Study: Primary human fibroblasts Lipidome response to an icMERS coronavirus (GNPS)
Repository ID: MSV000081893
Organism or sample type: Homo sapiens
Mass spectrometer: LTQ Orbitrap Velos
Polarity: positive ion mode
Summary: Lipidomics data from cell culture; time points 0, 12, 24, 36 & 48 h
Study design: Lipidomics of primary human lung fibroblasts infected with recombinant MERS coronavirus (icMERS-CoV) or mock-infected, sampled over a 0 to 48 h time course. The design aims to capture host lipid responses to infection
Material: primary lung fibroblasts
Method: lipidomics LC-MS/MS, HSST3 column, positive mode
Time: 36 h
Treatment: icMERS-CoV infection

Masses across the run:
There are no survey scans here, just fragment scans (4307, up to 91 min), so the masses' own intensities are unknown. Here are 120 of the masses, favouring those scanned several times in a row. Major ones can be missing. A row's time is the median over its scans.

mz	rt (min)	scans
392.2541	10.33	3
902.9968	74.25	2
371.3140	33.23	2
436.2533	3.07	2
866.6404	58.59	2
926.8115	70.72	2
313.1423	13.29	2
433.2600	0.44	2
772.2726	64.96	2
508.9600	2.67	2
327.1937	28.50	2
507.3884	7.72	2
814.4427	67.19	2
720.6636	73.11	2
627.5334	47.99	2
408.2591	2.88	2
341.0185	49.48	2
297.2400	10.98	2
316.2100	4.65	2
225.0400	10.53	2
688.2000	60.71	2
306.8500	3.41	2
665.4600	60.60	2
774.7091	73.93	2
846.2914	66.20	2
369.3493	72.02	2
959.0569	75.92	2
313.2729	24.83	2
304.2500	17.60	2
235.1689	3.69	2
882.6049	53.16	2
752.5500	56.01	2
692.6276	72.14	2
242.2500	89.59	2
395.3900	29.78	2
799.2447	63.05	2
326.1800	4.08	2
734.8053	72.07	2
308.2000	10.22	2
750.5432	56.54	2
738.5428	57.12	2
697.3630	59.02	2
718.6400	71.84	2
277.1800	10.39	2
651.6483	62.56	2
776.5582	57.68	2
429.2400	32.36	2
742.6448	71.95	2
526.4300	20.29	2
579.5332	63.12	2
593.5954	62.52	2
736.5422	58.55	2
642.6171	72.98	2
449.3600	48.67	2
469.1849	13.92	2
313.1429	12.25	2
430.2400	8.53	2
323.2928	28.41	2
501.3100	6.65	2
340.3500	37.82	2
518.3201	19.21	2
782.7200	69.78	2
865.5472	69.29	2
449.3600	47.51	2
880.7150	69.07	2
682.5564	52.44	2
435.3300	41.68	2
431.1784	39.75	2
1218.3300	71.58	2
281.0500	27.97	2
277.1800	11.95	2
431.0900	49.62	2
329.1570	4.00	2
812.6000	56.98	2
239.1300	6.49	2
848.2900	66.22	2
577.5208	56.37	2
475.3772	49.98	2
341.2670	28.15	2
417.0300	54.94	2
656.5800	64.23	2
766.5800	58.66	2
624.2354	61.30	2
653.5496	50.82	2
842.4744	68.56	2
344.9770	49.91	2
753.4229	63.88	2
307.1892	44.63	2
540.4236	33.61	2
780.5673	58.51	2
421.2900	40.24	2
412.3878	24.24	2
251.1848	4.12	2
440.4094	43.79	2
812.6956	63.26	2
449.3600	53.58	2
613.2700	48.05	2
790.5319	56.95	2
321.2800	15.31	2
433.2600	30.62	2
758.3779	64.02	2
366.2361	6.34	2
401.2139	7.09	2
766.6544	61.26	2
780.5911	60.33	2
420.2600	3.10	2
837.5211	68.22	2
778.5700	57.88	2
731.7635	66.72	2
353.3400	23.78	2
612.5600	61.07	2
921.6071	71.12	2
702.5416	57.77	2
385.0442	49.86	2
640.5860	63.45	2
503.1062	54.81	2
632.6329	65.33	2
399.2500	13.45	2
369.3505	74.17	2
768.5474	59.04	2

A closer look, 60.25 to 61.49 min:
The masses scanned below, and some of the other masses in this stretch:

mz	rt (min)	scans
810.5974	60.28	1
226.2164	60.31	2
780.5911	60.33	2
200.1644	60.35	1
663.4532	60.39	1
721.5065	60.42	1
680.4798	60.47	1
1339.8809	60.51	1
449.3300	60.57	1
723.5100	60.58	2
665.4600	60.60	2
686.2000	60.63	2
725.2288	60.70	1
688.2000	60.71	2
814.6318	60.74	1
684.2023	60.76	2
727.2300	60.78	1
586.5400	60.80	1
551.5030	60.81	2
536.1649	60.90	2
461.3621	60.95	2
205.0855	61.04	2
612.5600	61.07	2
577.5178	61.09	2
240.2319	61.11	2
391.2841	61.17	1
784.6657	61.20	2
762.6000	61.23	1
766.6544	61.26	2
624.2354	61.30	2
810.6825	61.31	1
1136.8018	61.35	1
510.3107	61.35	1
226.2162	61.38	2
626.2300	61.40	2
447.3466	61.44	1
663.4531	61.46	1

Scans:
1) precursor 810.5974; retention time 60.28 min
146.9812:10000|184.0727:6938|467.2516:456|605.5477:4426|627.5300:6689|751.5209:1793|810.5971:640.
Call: Best ion formula, uncertain: C44H86NNaO8P+. This scan alone may not settle the call. (p = 0.89).
Fragment ions:
- 810.5971 = C44H86NNaO8P+ precursor
- 751.5209 = C41H77NaO8P+ loss of C3H9N
- 467.2516 = C23H41NaO6P+
- 146.9812 = C2H5NaO4P+

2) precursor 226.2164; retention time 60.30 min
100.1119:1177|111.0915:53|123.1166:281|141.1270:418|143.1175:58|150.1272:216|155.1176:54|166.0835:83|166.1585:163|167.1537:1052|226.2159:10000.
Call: Best ion formula, uncertain: C14H28NO+. The call may need more than this one scan. (p = 0.75).
Fragment ions:
- 226.2159 = C14H28NO+ precursor
- 166.1585 = C11H20N+ loss of C3H8O
- 141.1270 = C9H17O+ loss of C5H11N
- 123.1166 = C9H15+
- 100.1119 = C6H14N+

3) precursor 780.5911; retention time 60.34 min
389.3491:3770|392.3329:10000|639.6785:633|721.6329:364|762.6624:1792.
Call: Best ion formula, uncertain: C45H83NO7P+. (p = 0.86)

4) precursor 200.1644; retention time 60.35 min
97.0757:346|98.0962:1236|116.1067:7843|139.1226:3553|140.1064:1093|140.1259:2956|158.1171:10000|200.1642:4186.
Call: Ion C11H22NO2+, likely [M+H]+ of C11H21NO2; structure open. (p = 0.74).
Fragment ions:
- 200.1642 = C11H22NO2+ precursor
- 158.1171 = C8H16NO2+ loss of C3H6
- 140.1064 = C8H14NO+ loss of C3H8O
- 116.1067 = C6H14NO+ loss of C5H8O
- 98.0962 = C6H12N+

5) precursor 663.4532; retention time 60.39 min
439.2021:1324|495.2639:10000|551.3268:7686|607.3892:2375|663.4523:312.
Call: [M+H]+ of C42H63O4P; probably Tris(2,4-di-tert-butylphenyl)phosphate, CC(C)(C)c1ccc(OP(=O)(Oc2ccc(C(C)(C)C)cc2C(C)(C)C)Oc2ccc(C(C)(C)C)cc2C(C)(C)C)c(C(C)(C)C)c1 or a near isomer. (p = 0.75).
Possible structures for C42H63O4P [M+H]+ (probability):
- Tris(2,4-di-tert-butylphenyl)phosphate, CC(C)(C)c1ccc(OP(=O)(Oc2ccc(C(C)(C)C)cc2C(C)(C)C)Oc2ccc(C(C)(C)C)cc2C(C)(C)C)c(C(C)(C)C)c1: 0.40
- tris(3,5-ditert-butylphenyl) phosphate, CC(C)(C)c1cc(OP(=O)(Oc2cc(C(C)(C)C)cc(C(C)(C)C)c2)Oc2cc(C(C)(C)C)cc(C(C)(C)C)c2)cc(C(C)(C)C)c1: 0.04
- not listed: 0.56
Fragment ions:
- 663.4523 = C42H64O4P+ precursor
- 607.3892 = C38H56O4P+ loss of C4H8
- 551.3268 = C34H48O4P+
- 495.2639 = C30H40O4P+
- 439.2021 = C26H32O4P+

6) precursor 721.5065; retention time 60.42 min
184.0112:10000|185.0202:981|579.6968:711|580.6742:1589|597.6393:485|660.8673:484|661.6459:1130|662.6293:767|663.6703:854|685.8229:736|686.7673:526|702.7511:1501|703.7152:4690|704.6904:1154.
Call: Best ion formula, uncertain: C40H75NaO7P+. This ion alone may not settle the call.

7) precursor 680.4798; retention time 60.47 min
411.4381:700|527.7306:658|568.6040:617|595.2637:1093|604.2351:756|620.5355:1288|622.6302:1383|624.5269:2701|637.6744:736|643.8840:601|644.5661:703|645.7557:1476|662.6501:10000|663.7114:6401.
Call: Best ion formula, uncertain: C42H67NO4P+. This ion alone may not settle the call. Some main peaks are unassigned, so the spectrum may be mixed.

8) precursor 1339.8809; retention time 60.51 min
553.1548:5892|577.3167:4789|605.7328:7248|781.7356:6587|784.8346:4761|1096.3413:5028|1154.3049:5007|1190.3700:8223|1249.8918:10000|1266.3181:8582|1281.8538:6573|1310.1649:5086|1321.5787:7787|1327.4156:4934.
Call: Best ion formula, uncertain: C68H127N2O23+. This ion alone may not settle the call. Some main peaks are unassigned, so the spectrum may be mixed.

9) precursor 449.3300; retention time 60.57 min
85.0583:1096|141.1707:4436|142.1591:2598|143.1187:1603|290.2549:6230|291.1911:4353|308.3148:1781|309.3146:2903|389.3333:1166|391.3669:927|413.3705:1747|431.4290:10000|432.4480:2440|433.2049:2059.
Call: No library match. No formula scored well. Fragments with one fitting formula: 143.1187 C7H15N2O+, 142.1591 C9H20N+.

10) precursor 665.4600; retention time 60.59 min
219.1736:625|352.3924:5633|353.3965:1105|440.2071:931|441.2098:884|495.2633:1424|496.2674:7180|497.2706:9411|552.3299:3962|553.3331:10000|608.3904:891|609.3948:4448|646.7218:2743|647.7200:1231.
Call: Best ion formula, uncertain: C42H64O4P+. What was isolated is the M+2 isotope of that ion.

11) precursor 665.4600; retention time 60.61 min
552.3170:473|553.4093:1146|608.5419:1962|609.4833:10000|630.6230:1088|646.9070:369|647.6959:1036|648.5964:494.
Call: Best ion formula, uncertain: C42H64O4P+. What was isolated is the M+2 isotope of that ion.

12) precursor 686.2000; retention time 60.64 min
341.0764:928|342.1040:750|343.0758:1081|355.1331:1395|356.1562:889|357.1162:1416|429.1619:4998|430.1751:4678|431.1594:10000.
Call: Reads as siloxane background ion. This scan alone may not settle the call. (p = 0.93)

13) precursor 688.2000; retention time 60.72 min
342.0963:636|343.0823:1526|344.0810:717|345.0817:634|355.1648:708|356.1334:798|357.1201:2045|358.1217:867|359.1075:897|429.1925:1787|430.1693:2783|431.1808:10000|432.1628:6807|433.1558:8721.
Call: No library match. Candidate ion formulas, none certain: C36H34NO13+ 0.10.

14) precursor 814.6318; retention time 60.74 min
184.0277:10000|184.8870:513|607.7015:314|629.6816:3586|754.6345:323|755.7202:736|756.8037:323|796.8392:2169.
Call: Ion C46H89NO8P+, likely [M+H]+ of C46H88NO8P; structure open. This scan alone may not settle the call. (p = 0.78)

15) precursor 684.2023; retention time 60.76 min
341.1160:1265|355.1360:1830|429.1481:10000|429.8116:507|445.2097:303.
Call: Reads as siloxane background ion. This scan alone may not settle the call. (p = 0.93)

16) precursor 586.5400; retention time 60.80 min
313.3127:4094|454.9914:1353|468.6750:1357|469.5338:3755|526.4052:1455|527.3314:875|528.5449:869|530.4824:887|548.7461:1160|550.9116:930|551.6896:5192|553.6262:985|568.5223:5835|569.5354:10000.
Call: Best ion formula, uncertain: C35H72NO5+.

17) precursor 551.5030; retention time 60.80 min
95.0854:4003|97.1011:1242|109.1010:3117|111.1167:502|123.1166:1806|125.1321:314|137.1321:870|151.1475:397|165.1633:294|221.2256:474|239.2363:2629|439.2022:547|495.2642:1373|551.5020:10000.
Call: The ion is C35H67O4+. (p = 1.00). Likely class: Glycerolipids.
Fragment ions:
- 551.5020 = C35H67O4+ precursor
- 239.2363 = C16H31O+
- 221.2256 = C16H29+
- 165.1633 = C12H21+
- 151.1475 = C11H19+
- 137.1321 = C10H17+
- 125.1321 = C9H17+
- 123.1166 = C9H15+
- 111.1167 = C8H15+
- 109.1010 = C8H13+
- 97.1011 = C7H13+
- 95.0854 = C7H11+

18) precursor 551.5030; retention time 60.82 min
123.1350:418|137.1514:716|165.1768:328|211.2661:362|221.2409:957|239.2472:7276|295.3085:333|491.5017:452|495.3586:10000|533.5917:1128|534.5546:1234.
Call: The ion is C35H67O4+. This scan alone may not settle the call.

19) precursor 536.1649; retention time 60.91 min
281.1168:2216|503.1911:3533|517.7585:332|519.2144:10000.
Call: Reads as siloxane background ion. This scan alone may not settle the call. (p = 0.93)

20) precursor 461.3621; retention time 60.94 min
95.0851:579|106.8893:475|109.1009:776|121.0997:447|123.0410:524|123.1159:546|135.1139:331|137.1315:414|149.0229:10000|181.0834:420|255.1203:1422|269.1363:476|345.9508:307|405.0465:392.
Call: Best ion formula, uncertain: C29H49O4+. The call may need more than this one scan. (p = 0.58).
Fragment ions:
- 149.0229 = C8H5O3+
- 137.1315 = C10H17+
- 123.1159 = C9H15+
- 121.0997 = C9H13+
- 109.1009 = C8H13+
- 95.0851 = C7H11+

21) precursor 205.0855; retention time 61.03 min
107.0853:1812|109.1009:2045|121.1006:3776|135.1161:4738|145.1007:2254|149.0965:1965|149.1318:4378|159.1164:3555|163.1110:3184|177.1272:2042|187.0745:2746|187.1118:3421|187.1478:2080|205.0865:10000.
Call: The ion is C12H13O3+. This scan alone may not settle the call.

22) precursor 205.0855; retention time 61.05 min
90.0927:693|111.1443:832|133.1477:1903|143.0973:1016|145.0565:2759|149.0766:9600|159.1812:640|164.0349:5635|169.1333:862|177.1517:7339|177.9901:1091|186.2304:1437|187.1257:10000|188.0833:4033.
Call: Best ion formula, uncertain: C12H13O3+. This scan alone may not settle the call. Some main peaks are unassigned, so the spectrum may be mixed.

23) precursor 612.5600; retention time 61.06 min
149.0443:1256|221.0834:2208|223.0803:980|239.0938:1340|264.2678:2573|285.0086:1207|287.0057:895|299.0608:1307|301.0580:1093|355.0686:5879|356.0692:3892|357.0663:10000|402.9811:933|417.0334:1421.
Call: Best ion formula, uncertain: C37H74NO5+. This scan alone may not settle the call. Some main peaks are unassigned, so the spectrum may be mixed.

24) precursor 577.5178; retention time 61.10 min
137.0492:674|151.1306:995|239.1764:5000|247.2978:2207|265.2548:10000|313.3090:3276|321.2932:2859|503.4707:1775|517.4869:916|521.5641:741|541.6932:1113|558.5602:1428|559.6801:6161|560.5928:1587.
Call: Best ion formula, uncertain: C37H69O4+.

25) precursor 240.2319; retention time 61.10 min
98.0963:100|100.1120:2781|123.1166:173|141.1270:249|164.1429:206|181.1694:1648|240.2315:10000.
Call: Best ion formula, uncertain: C15H30NO+. (p = 0.64).
Fragment ions:
- 240.2315 = C15H30NO+ precursor
- 141.1270 = C9H17O+ loss of C6H13N
- 123.1166 = C9H15+
- 100.1120 = C6H14N+

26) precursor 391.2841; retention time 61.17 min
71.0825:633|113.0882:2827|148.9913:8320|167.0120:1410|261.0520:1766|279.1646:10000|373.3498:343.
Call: Best ion formula, uncertain: C24H39O4+. This scan alone may not settle the call. Some main peaks are unassigned, so the spectrum may be mixed.

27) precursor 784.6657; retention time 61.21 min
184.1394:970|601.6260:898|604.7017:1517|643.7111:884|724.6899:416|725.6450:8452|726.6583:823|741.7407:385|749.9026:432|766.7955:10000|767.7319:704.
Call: The ion is C46H90NO8+. This scan alone may not settle the call.

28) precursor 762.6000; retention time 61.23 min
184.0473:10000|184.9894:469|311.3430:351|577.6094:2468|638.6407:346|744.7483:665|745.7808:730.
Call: A weak lead: PC 34:0, C42H84NO8P, [M+H]+. (p = 0.51)

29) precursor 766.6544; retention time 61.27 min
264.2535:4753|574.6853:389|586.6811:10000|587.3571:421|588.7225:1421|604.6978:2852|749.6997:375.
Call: The ion is C46H88NO7+. This scan alone may not settle the call. Some main peaks are unassigned, so the spectrum may be mixed.

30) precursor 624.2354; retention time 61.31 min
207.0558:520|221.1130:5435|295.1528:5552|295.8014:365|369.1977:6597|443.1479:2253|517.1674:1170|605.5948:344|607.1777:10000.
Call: Reads as siloxane background ion. This scan alone may not settle the call. (p = 0.93)

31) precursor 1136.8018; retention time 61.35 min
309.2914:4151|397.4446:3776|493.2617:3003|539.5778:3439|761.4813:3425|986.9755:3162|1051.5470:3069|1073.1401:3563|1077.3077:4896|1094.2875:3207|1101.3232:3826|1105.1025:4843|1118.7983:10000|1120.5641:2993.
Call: Best ion formula, uncertain: C60H114NO18+.

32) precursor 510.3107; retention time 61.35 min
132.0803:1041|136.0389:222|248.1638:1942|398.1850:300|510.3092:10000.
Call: Likely Cyasorb, CCCCCCCCOc1ccc(-c2nc(-c3ccc(C)cc3C)nc(-c3ccc(C)cc3C)n2)c(O)c1 (C33H39N3O2, [M+H]+). (p = 0.82).
Possible structures for C33H39N3O2 [M+H]+ (probability):
- Cyasorb, CCCCCCCCOc1ccc(-c2nc(-c3ccc(C)cc3C)nc(-c3ccc(C)cc3C)n2)c(O)c1: 0.82
- CCCCC(CC)COc1ccc(-c2nc(-c3ccc(C)cc3C)nc(-c3ccc(C)cc3C)n2)c(O)c1: 0.03
- not listed: 0.15
Fragment ions:
- 510.3092 = C33H40N3O2+ precursor
- 398.1850 = C25H24N3O2+
- 248.1638 = C15H22NO2+
- 136.0389 = C7H6NO2+
- 132.0803 = C9H10N+

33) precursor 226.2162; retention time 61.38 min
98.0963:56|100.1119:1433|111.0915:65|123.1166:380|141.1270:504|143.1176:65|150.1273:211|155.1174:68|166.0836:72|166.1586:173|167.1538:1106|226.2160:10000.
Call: Best ion formula, uncertain: C14H28NO+. The call may need more than this one scan. (p = 0.79).
Fragment ions:
- 226.2160 = C14H28NO+ precursor
- 166.1586 = C11H20N+ loss of C3H8O
- 141.1270 = C9H17O+ loss of C5H11N
- 123.1166 = C9H15+
- 100.1119 = C6H14N+

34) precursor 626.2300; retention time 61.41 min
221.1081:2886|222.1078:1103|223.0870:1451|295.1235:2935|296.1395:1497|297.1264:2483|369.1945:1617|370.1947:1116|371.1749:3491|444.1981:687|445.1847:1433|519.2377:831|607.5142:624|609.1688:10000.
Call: Reads as siloxane background ion. This scan alone may not settle the call. (p = 0.93)

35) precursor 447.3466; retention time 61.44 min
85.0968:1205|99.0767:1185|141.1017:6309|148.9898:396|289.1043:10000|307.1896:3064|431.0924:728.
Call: Best ion formula, uncertain: C28H47O4+. This scan alone may not settle the call. Some main peaks are unassigned, so the spectrum may be mixed.

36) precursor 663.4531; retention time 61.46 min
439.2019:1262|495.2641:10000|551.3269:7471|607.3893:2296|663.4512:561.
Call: [M+H]+ of C42H63O4P; probably Tris(2,4-di-tert-butylphenyl)phosphate, CC(C)(C)c1ccc(OP(=O)(Oc2ccc(C(C)(C)C)cc2C(C)(C)C)Oc2ccc(C(C)(C)C)cc2C(C)(C)C)c(C(C)(C)C)c1 or a near isomer. (p = 0.75). Likely class: Organic phosphoric acids and derivatives.
Possible structures for C42H63O4P [M+H]+ (probability):
- Tris(2,4-di-tert-butylphenyl)phosphate, CC(C)(C)c1ccc(OP(=O)(Oc2ccc(C(C)(C)C)cc2C(C)(C)C)Oc2ccc(C(C)(C)C)cc2C(C)(C)C)c(C(C)(C)C)c1: 0.40
- tris(3,5-ditert-butylphenyl) phosphate, CC(C)(C)c1cc(OP(=O)(Oc2cc(C(C)(C)C)cc(C(C)(C)C)c2)Oc2cc(C(C)(C)C)cc(C(C)(C)C)c2)cc(C(C)(C)C)c1: 0.04
- not listed: 0.56
Fragment ions:
- 663.4512 = C42H64O4P+ precursor
- 607.3893 = C38H56O4P+ loss of C4H8
- 551.3269 = C34H48O4P+
- 495.2641 = C30H40O4P+
- 439.2019 = C26H32O4P+

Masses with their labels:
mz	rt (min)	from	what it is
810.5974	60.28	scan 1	tentatively C44H86NNaO8P+
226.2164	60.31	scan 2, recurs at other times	tentatively C14H28NO+ (perhaps background, or a peak's tail)
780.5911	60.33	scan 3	tentatively C45H83NO7P+
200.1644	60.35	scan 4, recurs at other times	probably C11H21NO2 [M+H]+ (perhaps background, or a peak's tail)
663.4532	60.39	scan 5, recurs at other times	likely Tris(2,4-di-tert-butylphenyl)phosphate or an isomer, C42H63O4P [M+H]+, usually a lab contaminant (perhaps background, or a peak's tail)
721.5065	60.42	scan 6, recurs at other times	tentatively C40H75NaO7P+ (perhaps background, or a peak's tail)
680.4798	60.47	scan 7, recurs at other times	tentatively C42H67NO4P+ (the spectrum may be mixed) (perhaps background, or a peak's tail)
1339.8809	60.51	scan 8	tentatively C68H127N2O23+ (the spectrum may be mixed)
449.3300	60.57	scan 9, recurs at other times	unknown (perhaps background, or a peak's tail)
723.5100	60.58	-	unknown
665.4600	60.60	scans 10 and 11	perhaps an isotope peak of C42H64O4P+
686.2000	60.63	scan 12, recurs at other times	probably a siloxane background ion (perhaps background, or a peak's tail)
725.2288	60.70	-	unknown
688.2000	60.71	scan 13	unknown
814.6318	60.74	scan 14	probably C46H88NO8P [M+H]+
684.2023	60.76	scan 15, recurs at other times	probably a siloxane background ion (perhaps background, or a peak's tail)
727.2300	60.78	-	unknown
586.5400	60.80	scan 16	tentatively C35H72NO5+
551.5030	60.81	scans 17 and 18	C35H67O4+
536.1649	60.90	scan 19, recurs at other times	probably a siloxane background ion (perhaps background, or a peak's tail)
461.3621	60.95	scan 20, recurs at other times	tentatively C29H49O4+ (perhaps background, or a peak's tail)
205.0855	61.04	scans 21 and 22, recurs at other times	probably C12H13O3+ (perhaps background, or a peak's tail)
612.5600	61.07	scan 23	tentatively C37H74NO5+ (the spectrum may be mixed)
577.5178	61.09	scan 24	tentatively C37H69O4+
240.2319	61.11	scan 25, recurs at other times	tentatively C15H30NO+ (perhaps background, or a peak's tail)
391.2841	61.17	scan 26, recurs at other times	tentatively C24H39O4+ (the spectrum may be mixed) (perhaps background, or a peak's tail)
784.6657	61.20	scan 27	probably C46H90NO8+
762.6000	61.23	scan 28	tentatively PC 34:0, C42H84NO8P [M+H]+
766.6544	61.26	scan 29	probably C46H88NO7+ (the spectrum may be mixed)
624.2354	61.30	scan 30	probably a siloxane background ion
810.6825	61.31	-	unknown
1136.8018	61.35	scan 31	tentatively C60H114NO18+
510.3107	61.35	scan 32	likely Cyasorb, C33H39N3O2 [M+H]+, usually a lab contaminant
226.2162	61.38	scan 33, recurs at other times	tentatively C14H28NO+ (perhaps background, or a peak's tail)
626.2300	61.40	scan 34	probably a siloxane background ion
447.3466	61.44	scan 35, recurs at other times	tentatively C28H47O4+ (the spectrum may be mixed) (perhaps background, or a peak's tail)
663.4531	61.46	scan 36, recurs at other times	likely Tris(2,4-di-tert-butylphenyl)phosphate or an isomer, C42H63O4P [M+H]+, usually a lab contaminant (perhaps background, or a peak's tail)